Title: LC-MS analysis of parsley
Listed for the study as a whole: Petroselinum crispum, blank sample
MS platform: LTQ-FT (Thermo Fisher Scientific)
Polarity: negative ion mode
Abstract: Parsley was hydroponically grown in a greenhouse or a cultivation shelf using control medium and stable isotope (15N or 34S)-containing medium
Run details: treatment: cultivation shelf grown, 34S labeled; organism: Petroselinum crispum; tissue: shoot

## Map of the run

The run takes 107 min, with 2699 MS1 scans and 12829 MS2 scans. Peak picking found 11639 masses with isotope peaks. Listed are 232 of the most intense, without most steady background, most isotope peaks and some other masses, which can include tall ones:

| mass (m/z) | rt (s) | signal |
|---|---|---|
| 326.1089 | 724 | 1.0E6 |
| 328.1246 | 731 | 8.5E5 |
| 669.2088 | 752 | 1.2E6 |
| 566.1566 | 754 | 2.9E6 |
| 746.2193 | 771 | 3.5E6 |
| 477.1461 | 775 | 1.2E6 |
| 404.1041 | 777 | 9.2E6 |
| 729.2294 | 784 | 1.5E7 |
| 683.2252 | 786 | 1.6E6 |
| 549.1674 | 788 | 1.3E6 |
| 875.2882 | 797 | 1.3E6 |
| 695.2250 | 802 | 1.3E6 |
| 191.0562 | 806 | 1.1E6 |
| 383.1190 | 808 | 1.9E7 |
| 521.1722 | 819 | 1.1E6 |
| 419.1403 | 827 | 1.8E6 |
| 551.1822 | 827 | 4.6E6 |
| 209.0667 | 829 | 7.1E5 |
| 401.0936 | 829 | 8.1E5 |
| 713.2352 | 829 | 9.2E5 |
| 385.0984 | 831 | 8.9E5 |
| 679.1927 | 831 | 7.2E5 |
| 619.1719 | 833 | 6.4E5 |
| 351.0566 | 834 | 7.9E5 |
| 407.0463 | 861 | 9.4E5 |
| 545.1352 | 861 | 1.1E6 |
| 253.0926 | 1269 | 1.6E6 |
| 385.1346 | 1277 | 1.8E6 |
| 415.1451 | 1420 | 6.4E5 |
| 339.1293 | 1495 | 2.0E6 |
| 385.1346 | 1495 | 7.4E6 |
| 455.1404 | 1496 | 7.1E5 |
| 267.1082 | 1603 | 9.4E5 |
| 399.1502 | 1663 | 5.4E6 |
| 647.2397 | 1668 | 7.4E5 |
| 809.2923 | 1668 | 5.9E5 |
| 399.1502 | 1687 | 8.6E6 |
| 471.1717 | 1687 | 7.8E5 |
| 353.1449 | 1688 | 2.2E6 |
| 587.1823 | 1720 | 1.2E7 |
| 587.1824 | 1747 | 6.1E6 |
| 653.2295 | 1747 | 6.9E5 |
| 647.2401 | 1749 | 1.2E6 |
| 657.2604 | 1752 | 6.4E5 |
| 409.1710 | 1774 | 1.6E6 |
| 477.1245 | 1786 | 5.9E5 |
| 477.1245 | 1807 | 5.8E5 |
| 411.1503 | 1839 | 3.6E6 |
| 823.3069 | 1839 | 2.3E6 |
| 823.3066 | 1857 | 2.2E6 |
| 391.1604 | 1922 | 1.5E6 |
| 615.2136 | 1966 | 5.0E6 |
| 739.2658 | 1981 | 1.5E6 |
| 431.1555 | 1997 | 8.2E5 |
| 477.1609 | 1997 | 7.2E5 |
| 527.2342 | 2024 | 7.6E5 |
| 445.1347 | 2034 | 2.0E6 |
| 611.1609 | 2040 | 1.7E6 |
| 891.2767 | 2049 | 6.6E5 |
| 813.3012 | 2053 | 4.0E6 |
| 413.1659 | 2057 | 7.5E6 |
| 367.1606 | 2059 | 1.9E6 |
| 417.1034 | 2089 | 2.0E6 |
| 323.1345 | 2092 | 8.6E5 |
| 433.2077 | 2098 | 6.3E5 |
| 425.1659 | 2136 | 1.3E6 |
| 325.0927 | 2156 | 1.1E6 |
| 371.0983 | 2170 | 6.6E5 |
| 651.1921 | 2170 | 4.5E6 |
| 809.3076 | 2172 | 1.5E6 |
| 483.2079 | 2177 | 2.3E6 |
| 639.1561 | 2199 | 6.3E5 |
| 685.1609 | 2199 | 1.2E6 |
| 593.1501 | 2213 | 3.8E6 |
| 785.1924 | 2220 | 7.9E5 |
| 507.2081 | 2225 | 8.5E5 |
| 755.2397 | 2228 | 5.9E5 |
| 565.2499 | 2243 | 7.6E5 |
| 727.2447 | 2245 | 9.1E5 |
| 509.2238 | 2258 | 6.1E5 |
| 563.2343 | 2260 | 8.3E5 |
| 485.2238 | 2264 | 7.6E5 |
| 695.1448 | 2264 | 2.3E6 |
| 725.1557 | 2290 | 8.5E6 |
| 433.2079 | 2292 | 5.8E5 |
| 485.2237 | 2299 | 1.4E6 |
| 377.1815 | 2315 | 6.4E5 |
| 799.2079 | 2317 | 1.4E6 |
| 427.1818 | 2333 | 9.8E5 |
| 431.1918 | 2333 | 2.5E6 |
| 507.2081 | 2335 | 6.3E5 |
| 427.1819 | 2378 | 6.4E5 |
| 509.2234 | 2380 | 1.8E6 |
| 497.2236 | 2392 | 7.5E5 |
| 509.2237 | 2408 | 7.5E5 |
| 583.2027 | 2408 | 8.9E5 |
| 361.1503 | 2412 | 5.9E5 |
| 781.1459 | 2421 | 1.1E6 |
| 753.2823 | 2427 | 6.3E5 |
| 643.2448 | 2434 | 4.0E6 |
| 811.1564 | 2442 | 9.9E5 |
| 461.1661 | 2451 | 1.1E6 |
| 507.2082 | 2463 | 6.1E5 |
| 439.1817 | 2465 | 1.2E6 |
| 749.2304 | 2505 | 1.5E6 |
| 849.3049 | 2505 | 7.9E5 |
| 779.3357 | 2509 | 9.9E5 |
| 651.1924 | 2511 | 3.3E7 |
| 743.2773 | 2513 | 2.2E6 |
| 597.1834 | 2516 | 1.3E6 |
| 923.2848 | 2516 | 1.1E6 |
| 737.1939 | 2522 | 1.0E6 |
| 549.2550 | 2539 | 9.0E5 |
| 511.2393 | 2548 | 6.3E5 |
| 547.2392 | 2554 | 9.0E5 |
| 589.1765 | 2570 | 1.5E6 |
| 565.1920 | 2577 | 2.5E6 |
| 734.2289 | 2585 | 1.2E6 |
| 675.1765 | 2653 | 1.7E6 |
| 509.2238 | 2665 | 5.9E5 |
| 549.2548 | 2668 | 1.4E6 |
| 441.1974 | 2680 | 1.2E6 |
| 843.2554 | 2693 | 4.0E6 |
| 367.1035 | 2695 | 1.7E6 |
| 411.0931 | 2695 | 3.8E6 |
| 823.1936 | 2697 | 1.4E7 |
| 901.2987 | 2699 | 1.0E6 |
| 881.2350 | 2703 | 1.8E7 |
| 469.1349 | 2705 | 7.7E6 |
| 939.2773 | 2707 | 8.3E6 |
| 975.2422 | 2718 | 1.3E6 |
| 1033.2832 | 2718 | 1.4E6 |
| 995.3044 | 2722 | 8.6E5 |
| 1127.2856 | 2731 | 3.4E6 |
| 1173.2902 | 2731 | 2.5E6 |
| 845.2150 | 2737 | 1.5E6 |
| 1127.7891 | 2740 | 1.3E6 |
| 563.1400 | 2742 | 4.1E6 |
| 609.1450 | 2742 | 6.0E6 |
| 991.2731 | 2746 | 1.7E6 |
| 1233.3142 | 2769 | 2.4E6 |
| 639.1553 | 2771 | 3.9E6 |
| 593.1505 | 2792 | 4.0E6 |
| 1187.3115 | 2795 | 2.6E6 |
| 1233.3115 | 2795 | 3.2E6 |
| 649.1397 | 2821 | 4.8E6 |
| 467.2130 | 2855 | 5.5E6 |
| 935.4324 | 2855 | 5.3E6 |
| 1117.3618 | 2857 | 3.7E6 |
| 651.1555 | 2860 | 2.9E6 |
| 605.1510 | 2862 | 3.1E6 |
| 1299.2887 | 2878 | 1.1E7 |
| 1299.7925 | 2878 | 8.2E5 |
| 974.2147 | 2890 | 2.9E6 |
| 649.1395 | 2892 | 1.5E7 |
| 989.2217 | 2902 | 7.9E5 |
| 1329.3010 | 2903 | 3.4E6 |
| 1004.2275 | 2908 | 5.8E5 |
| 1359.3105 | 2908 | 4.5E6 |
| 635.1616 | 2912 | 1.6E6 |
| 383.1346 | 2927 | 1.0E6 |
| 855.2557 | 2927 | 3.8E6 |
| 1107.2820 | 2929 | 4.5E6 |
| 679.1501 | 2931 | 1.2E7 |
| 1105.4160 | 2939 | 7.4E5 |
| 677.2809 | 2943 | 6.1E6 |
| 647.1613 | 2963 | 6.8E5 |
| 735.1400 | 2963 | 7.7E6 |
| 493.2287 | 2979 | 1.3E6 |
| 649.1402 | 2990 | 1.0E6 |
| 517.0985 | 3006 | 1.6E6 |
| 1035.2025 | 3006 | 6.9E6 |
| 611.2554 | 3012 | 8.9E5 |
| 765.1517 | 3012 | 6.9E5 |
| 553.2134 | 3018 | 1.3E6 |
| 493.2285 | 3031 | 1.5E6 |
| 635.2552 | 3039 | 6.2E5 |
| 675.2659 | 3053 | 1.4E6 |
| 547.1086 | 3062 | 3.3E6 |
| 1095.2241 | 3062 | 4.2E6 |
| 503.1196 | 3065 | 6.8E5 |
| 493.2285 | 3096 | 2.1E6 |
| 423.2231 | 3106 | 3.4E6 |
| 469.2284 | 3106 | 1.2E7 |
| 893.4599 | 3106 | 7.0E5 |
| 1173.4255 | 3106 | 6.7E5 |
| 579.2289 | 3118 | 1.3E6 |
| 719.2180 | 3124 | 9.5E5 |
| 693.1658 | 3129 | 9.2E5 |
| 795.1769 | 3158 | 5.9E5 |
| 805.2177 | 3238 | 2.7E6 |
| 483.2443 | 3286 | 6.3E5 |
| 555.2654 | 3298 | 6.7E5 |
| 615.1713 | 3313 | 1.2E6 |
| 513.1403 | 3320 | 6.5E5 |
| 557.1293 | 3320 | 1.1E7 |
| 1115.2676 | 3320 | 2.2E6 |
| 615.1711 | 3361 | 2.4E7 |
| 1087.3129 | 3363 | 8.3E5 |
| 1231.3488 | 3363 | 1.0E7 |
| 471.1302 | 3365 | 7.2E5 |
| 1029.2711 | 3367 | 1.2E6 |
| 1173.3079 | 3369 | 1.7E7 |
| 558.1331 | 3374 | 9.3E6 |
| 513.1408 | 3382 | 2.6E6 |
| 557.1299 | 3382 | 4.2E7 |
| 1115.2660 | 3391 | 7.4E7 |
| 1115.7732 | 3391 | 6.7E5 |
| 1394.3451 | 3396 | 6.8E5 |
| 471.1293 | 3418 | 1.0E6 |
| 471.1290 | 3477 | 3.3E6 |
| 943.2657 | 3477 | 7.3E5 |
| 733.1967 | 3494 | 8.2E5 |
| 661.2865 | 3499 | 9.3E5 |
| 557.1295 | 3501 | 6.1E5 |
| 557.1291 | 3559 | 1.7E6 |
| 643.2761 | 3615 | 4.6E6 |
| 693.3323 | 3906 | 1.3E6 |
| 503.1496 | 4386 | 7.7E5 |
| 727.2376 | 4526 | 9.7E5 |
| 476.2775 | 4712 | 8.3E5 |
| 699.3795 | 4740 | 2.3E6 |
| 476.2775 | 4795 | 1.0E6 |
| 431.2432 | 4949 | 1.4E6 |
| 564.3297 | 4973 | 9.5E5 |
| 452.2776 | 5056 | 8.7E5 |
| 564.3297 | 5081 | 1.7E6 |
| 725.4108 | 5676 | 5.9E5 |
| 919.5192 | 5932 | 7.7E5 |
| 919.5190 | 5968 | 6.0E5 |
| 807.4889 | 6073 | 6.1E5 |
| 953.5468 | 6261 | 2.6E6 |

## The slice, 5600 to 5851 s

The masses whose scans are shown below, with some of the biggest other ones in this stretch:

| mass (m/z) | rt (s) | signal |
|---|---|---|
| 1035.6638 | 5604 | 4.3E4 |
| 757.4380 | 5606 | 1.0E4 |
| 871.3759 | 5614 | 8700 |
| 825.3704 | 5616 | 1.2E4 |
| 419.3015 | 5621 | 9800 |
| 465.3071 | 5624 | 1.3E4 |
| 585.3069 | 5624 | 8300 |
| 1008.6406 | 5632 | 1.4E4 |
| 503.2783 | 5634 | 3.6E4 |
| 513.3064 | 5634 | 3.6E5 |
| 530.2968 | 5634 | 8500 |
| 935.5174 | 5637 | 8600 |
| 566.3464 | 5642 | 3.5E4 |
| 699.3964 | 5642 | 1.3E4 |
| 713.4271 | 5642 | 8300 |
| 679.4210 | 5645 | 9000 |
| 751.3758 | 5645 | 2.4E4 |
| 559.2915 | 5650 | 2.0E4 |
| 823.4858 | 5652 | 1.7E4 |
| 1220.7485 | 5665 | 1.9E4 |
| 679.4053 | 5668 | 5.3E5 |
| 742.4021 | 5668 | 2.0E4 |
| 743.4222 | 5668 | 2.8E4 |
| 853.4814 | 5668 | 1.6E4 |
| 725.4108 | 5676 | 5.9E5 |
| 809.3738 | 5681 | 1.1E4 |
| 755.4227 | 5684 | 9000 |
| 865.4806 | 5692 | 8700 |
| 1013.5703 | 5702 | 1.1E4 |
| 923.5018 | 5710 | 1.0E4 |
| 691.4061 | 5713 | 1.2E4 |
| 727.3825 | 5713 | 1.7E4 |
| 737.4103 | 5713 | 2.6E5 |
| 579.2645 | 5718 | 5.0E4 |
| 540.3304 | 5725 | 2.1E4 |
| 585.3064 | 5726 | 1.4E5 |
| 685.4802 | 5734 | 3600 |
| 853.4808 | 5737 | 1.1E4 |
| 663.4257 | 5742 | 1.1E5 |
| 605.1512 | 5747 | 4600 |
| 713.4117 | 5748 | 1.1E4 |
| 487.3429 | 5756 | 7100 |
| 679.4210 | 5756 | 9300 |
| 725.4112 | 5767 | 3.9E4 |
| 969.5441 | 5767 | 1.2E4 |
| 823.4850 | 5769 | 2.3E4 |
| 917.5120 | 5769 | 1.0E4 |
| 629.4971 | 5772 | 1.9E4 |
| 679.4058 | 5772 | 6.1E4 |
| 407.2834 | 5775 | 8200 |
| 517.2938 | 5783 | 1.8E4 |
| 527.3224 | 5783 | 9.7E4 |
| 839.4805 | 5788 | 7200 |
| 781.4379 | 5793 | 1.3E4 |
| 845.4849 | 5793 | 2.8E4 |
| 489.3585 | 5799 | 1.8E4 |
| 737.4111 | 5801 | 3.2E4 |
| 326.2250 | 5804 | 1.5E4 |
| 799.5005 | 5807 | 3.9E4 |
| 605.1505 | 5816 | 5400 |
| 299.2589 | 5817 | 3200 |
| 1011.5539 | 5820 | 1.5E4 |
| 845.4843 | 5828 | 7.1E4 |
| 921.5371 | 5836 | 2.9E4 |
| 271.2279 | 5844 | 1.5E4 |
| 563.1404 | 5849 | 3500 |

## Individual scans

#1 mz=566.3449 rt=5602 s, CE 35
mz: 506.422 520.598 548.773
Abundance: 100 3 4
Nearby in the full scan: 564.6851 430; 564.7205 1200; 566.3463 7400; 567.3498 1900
Best ion formula, uncertain: C27H53NO9P-. This scan alone may not settle the call. Some main peaks are unassigned, so the spectrum may be mixed.

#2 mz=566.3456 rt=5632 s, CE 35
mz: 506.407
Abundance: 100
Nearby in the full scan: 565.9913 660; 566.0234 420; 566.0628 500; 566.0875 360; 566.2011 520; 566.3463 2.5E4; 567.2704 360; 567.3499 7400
The ion is C27H53NO9P-. This scan alone may not settle the call. Some main peaks are unassigned, so the spectrum may be mixed.

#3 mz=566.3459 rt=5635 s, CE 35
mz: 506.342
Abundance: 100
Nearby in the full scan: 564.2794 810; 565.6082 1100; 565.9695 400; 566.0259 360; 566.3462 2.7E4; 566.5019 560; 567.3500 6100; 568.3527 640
The ion is C27H53NO9P-. This scan alone may not settle the call.

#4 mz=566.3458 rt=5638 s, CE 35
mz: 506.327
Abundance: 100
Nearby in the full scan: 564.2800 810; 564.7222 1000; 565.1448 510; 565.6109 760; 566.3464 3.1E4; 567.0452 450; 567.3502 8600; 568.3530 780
The ion is C27H53NO9P-. This scan alone may not settle the call. Estimated probability 0.96.
Peaks: 506.327 C25H49NO7P- (C2H4O2 lost)

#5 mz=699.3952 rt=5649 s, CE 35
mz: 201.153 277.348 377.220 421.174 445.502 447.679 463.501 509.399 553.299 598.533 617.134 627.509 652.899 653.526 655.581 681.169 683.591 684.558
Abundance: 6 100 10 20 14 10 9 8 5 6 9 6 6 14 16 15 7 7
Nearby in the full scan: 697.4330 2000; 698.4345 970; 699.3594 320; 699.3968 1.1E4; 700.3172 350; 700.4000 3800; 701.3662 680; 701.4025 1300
Best ion formula, uncertain: C36H59O13-. Some main peaks are unassigned, so the spectrum may be mixed.

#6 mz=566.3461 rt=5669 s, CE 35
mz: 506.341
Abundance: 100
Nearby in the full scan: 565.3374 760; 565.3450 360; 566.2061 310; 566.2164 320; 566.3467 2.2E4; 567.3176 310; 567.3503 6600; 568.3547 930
Best ion formula, uncertain: C27H53NO9P-. This scan alone may not settle the call.

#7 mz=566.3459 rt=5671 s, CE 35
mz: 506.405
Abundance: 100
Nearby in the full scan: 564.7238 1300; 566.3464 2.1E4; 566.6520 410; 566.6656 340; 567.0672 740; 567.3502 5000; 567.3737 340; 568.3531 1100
Best ion formula, uncertain: C27H53NO9P-. This scan alone may not settle the call. Some main peaks are unassigned, so the spectrum may be mixed.

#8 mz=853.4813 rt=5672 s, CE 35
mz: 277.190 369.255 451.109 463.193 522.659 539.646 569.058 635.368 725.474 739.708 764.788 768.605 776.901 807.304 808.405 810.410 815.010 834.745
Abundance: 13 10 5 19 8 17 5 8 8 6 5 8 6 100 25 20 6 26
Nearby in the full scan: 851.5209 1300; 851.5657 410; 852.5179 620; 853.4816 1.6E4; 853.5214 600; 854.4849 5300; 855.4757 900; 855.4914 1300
Best ion formula, uncertain: C43H75NaO13P-. Another ion of the same compound would help confirm this. Some main peaks are unassigned, so the spectrum may be mixed.

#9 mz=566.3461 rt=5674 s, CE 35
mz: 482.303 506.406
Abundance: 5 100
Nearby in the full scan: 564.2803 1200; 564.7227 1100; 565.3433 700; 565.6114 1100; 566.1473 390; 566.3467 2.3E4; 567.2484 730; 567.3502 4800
Best ion formula, uncertain: C27H53NO9P-. Some main peaks are unassigned, so the spectrum may be mixed.

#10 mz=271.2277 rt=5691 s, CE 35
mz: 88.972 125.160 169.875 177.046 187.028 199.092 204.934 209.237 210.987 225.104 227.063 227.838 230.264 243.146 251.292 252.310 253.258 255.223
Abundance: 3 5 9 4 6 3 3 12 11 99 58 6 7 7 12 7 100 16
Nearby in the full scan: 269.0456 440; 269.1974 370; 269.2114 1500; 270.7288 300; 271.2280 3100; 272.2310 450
Best ion formula, uncertain: C16H31O3-. Some main peaks are unassigned, so the spectrum may be mixed.

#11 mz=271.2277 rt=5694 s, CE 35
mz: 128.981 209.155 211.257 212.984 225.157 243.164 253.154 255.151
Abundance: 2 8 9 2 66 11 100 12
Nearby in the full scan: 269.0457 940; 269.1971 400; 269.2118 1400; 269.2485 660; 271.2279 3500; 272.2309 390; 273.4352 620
Best ion formula, uncertain: C16H31O3-. Some main peaks are unassigned, so the spectrum may be mixed.

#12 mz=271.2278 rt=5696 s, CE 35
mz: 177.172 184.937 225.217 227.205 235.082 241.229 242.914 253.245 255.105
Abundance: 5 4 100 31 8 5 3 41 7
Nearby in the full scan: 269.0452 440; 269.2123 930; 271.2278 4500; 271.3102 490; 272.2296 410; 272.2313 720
Best ion formula, uncertain: C16H31O3-. Some main peaks are unassigned, so the spectrum may be mixed.

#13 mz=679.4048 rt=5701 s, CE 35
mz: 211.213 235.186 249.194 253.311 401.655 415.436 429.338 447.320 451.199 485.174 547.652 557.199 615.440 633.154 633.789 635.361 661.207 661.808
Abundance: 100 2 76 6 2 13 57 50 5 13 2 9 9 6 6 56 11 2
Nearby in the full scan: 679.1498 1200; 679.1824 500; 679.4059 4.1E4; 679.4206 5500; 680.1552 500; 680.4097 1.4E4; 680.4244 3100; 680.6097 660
Best ion formula, uncertain: C37H59O11-. Some main peaks are unassigned, so the spectrum may be mixed.

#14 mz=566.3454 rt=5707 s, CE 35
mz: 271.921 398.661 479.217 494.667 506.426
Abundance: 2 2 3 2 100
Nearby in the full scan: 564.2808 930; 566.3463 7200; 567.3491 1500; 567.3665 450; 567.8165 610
Best ion formula, uncertain: C27H53NO9P-. This scan alone may not settle the call. Some main peaks are unassigned, so the spectrum may be mixed.

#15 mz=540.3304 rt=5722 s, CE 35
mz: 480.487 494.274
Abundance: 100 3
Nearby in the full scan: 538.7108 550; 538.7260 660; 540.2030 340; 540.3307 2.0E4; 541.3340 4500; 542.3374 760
Best ion formula, uncertain: C25H51NO9P-. Some main peaks are unassigned, so the spectrum may be mixed.

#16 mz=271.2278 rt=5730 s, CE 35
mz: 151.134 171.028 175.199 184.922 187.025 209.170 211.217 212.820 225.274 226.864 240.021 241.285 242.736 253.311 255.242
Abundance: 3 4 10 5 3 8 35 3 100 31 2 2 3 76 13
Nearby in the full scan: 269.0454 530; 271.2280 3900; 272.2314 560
Best ion formula, uncertain: C16H31O3-. Some main peaks are unassigned, so the spectrum may be mixed.

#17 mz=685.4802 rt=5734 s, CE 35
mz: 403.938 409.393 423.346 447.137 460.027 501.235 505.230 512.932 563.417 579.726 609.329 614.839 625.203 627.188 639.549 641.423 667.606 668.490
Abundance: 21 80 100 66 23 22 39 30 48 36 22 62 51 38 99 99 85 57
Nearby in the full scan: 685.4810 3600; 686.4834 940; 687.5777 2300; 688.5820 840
Best ion formula, uncertain: C38H70O8P-. This scan alone may not settle the call. Some main peaks are unassigned, so the spectrum may be mixed.

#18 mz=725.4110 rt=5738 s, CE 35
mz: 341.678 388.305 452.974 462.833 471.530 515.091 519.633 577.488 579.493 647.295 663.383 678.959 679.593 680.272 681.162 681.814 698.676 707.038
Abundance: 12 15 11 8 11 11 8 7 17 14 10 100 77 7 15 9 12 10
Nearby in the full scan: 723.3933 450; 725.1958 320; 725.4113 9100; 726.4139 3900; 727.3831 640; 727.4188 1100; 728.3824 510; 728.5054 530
Best ion formula, uncertain: C38H61O13-. Some main peaks are unassigned, so the spectrum may be mixed.

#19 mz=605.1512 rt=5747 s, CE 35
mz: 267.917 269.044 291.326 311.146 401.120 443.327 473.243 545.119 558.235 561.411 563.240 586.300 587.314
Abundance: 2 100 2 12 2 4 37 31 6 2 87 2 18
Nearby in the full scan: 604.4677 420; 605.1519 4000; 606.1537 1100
Best ion formula, uncertain: C28H29O15-. Some main peaks are unassigned, so the spectrum may be mixed.

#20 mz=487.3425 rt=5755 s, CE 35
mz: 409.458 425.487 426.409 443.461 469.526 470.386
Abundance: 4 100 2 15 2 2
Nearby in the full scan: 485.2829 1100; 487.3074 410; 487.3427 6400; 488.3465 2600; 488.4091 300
Best ion formula, uncertain: C30H47O5-. Some main peaks are unassigned, so the spectrum may be mixed.

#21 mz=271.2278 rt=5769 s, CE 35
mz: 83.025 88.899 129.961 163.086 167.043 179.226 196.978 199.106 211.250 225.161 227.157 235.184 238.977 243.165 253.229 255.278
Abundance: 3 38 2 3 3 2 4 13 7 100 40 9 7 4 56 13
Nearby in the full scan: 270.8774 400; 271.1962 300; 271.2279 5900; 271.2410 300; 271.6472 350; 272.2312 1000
Best ion formula, uncertain: C16H31O3-. Some main peaks are unassigned, so the spectrum may be mixed.

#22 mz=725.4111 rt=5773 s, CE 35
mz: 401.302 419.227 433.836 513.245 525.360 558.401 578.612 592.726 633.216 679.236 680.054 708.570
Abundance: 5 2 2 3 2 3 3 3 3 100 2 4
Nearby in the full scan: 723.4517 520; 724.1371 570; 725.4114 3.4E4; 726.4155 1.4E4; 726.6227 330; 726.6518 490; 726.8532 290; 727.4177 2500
Best ion formula, uncertain: C38H61O13-. This scan alone may not settle the call. Some main peaks are unassigned, so the spectrum may be mixed.

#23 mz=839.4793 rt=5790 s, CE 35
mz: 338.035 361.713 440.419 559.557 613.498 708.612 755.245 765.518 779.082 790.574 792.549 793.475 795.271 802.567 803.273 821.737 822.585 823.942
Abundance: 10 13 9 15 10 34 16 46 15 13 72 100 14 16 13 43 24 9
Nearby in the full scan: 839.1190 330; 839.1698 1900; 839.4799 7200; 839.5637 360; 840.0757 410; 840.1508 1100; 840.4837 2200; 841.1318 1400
Best ion formula, uncertain: C44H71O15-. Some main peaks are unassigned, so the spectrum may be mixed.

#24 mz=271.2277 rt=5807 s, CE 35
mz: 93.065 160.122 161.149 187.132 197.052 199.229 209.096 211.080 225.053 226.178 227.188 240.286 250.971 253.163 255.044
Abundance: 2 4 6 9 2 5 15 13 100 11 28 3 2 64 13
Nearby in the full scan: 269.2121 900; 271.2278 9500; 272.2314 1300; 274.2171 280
Best ion formula, uncertain: C16H31O3-. Some main peaks are unassigned, so the spectrum may be mixed.

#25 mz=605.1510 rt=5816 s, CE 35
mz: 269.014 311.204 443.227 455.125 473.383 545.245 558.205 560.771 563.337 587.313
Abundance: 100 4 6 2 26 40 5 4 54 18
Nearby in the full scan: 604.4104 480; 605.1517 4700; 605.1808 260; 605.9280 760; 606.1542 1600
The ion is C28H29O15-. This scan alone may not settle the call. Some main peaks are unassigned, so the spectrum may be mixed.

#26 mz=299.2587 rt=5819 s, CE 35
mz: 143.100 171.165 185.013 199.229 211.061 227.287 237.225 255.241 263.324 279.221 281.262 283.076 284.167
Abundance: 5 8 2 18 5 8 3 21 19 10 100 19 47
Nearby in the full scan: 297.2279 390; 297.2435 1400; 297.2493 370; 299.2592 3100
Best ion formula, uncertain: C18H35O3-. Some main peaks are unassigned, so the spectrum may be mixed.

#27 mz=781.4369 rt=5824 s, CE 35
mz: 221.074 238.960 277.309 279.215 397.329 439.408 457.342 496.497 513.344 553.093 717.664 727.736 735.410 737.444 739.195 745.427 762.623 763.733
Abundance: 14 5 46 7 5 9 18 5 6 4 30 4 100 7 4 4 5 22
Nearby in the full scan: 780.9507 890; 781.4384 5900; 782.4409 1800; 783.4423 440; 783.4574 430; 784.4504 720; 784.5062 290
Best ion formula, uncertain: C41H65O14-. This scan alone may not settle the call. Some main peaks are unassigned, so the spectrum may be mixed.

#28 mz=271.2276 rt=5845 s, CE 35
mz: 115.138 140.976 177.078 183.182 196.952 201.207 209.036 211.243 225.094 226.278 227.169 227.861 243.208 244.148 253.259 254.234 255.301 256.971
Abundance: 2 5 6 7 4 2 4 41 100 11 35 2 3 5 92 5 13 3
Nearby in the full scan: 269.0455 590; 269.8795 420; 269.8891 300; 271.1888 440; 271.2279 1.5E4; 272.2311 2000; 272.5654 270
Best ion formula, uncertain: C16H31O3-. Some main peaks are unassigned, so the spectrum may be mixed.

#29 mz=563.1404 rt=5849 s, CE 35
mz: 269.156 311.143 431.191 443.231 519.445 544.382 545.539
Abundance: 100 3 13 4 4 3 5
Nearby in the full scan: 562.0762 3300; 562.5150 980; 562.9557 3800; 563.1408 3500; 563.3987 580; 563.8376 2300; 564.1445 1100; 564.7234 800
Best ion formula, uncertain: C26H27O14-. This scan alone may not settle the call. Estimated probability 0.70. The spectrum may be mixed.
Peaks: 269.156 C18H21O2-

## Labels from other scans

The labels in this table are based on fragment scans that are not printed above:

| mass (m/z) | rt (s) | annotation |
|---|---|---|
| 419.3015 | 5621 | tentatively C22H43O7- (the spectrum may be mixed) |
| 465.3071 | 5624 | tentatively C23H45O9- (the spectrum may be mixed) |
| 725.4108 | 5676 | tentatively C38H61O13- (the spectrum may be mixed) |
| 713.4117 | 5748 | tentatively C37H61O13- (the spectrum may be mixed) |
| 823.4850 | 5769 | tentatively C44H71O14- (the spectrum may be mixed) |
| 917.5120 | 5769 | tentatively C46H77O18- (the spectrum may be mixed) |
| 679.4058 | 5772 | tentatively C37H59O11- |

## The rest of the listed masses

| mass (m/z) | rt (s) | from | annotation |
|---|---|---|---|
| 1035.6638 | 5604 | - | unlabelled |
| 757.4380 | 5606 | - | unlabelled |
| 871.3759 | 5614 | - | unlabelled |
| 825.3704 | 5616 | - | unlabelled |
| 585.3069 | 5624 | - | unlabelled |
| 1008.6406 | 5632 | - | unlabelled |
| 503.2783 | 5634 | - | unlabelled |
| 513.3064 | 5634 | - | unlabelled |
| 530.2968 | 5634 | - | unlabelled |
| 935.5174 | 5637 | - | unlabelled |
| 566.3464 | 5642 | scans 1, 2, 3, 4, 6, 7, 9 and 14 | tentatively C27H53NO9P- (the spectrum may be mixed) |
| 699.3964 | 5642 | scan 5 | tentatively C36H59O13- (the spectrum may be mixed) |
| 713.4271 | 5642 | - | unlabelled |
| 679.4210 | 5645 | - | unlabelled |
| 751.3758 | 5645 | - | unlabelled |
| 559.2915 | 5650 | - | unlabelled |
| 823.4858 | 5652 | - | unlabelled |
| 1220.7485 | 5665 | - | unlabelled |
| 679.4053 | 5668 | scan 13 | tentatively C37H59O11- (the spectrum may be mixed) |
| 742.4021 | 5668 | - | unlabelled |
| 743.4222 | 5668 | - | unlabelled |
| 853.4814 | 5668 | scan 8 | tentatively C43H75NaO13P- (the spectrum may be mixed) |
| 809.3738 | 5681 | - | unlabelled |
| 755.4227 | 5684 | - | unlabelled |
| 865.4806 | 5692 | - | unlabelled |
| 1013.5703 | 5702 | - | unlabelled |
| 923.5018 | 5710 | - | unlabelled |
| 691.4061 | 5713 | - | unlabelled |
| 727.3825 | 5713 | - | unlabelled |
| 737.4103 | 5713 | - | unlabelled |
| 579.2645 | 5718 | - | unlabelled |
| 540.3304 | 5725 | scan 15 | tentatively C25H51NO9P- (the spectrum may be mixed) |
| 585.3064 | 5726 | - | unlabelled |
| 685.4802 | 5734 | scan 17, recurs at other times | tentatively C38H70O8P- (the spectrum may be mixed) (perhaps background, or a peak's tail) |
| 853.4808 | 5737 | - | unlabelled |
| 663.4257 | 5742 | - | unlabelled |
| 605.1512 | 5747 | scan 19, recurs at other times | tentatively C28H29O15- (the spectrum may be mixed) (perhaps background, or a peak's tail) |
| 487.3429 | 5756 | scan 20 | tentatively C30H47O5- (the spectrum may be mixed) |
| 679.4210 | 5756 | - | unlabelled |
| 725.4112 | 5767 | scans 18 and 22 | tentatively C38H61O13- (the spectrum may be mixed) |
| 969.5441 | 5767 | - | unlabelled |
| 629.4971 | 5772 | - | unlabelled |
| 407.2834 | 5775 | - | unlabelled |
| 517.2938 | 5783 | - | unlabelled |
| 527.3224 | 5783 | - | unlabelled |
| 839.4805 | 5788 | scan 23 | tentatively C44H71O15- (the spectrum may be mixed) |
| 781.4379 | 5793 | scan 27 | tentatively C41H65O14- (the spectrum may be mixed) |
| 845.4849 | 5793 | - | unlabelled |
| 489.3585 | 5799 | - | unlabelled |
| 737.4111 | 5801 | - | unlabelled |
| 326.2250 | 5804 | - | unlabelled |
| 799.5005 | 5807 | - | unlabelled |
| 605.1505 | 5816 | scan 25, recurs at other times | probably C28H29O15- (the spectrum may be mixed) (perhaps background, or a peak's tail) |
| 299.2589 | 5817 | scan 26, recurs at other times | tentatively C18H35O3- (the spectrum may be mixed) (perhaps background, or a peak's tail) |
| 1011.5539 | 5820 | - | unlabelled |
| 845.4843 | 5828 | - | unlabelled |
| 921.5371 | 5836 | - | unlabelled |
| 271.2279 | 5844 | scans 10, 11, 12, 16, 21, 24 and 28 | tentatively C16H31O3- (the spectrum may be mixed) |
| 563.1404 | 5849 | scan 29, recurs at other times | tentatively C26H27O14- (the spectrum may be mixed) (perhaps background, or a peak's tail) |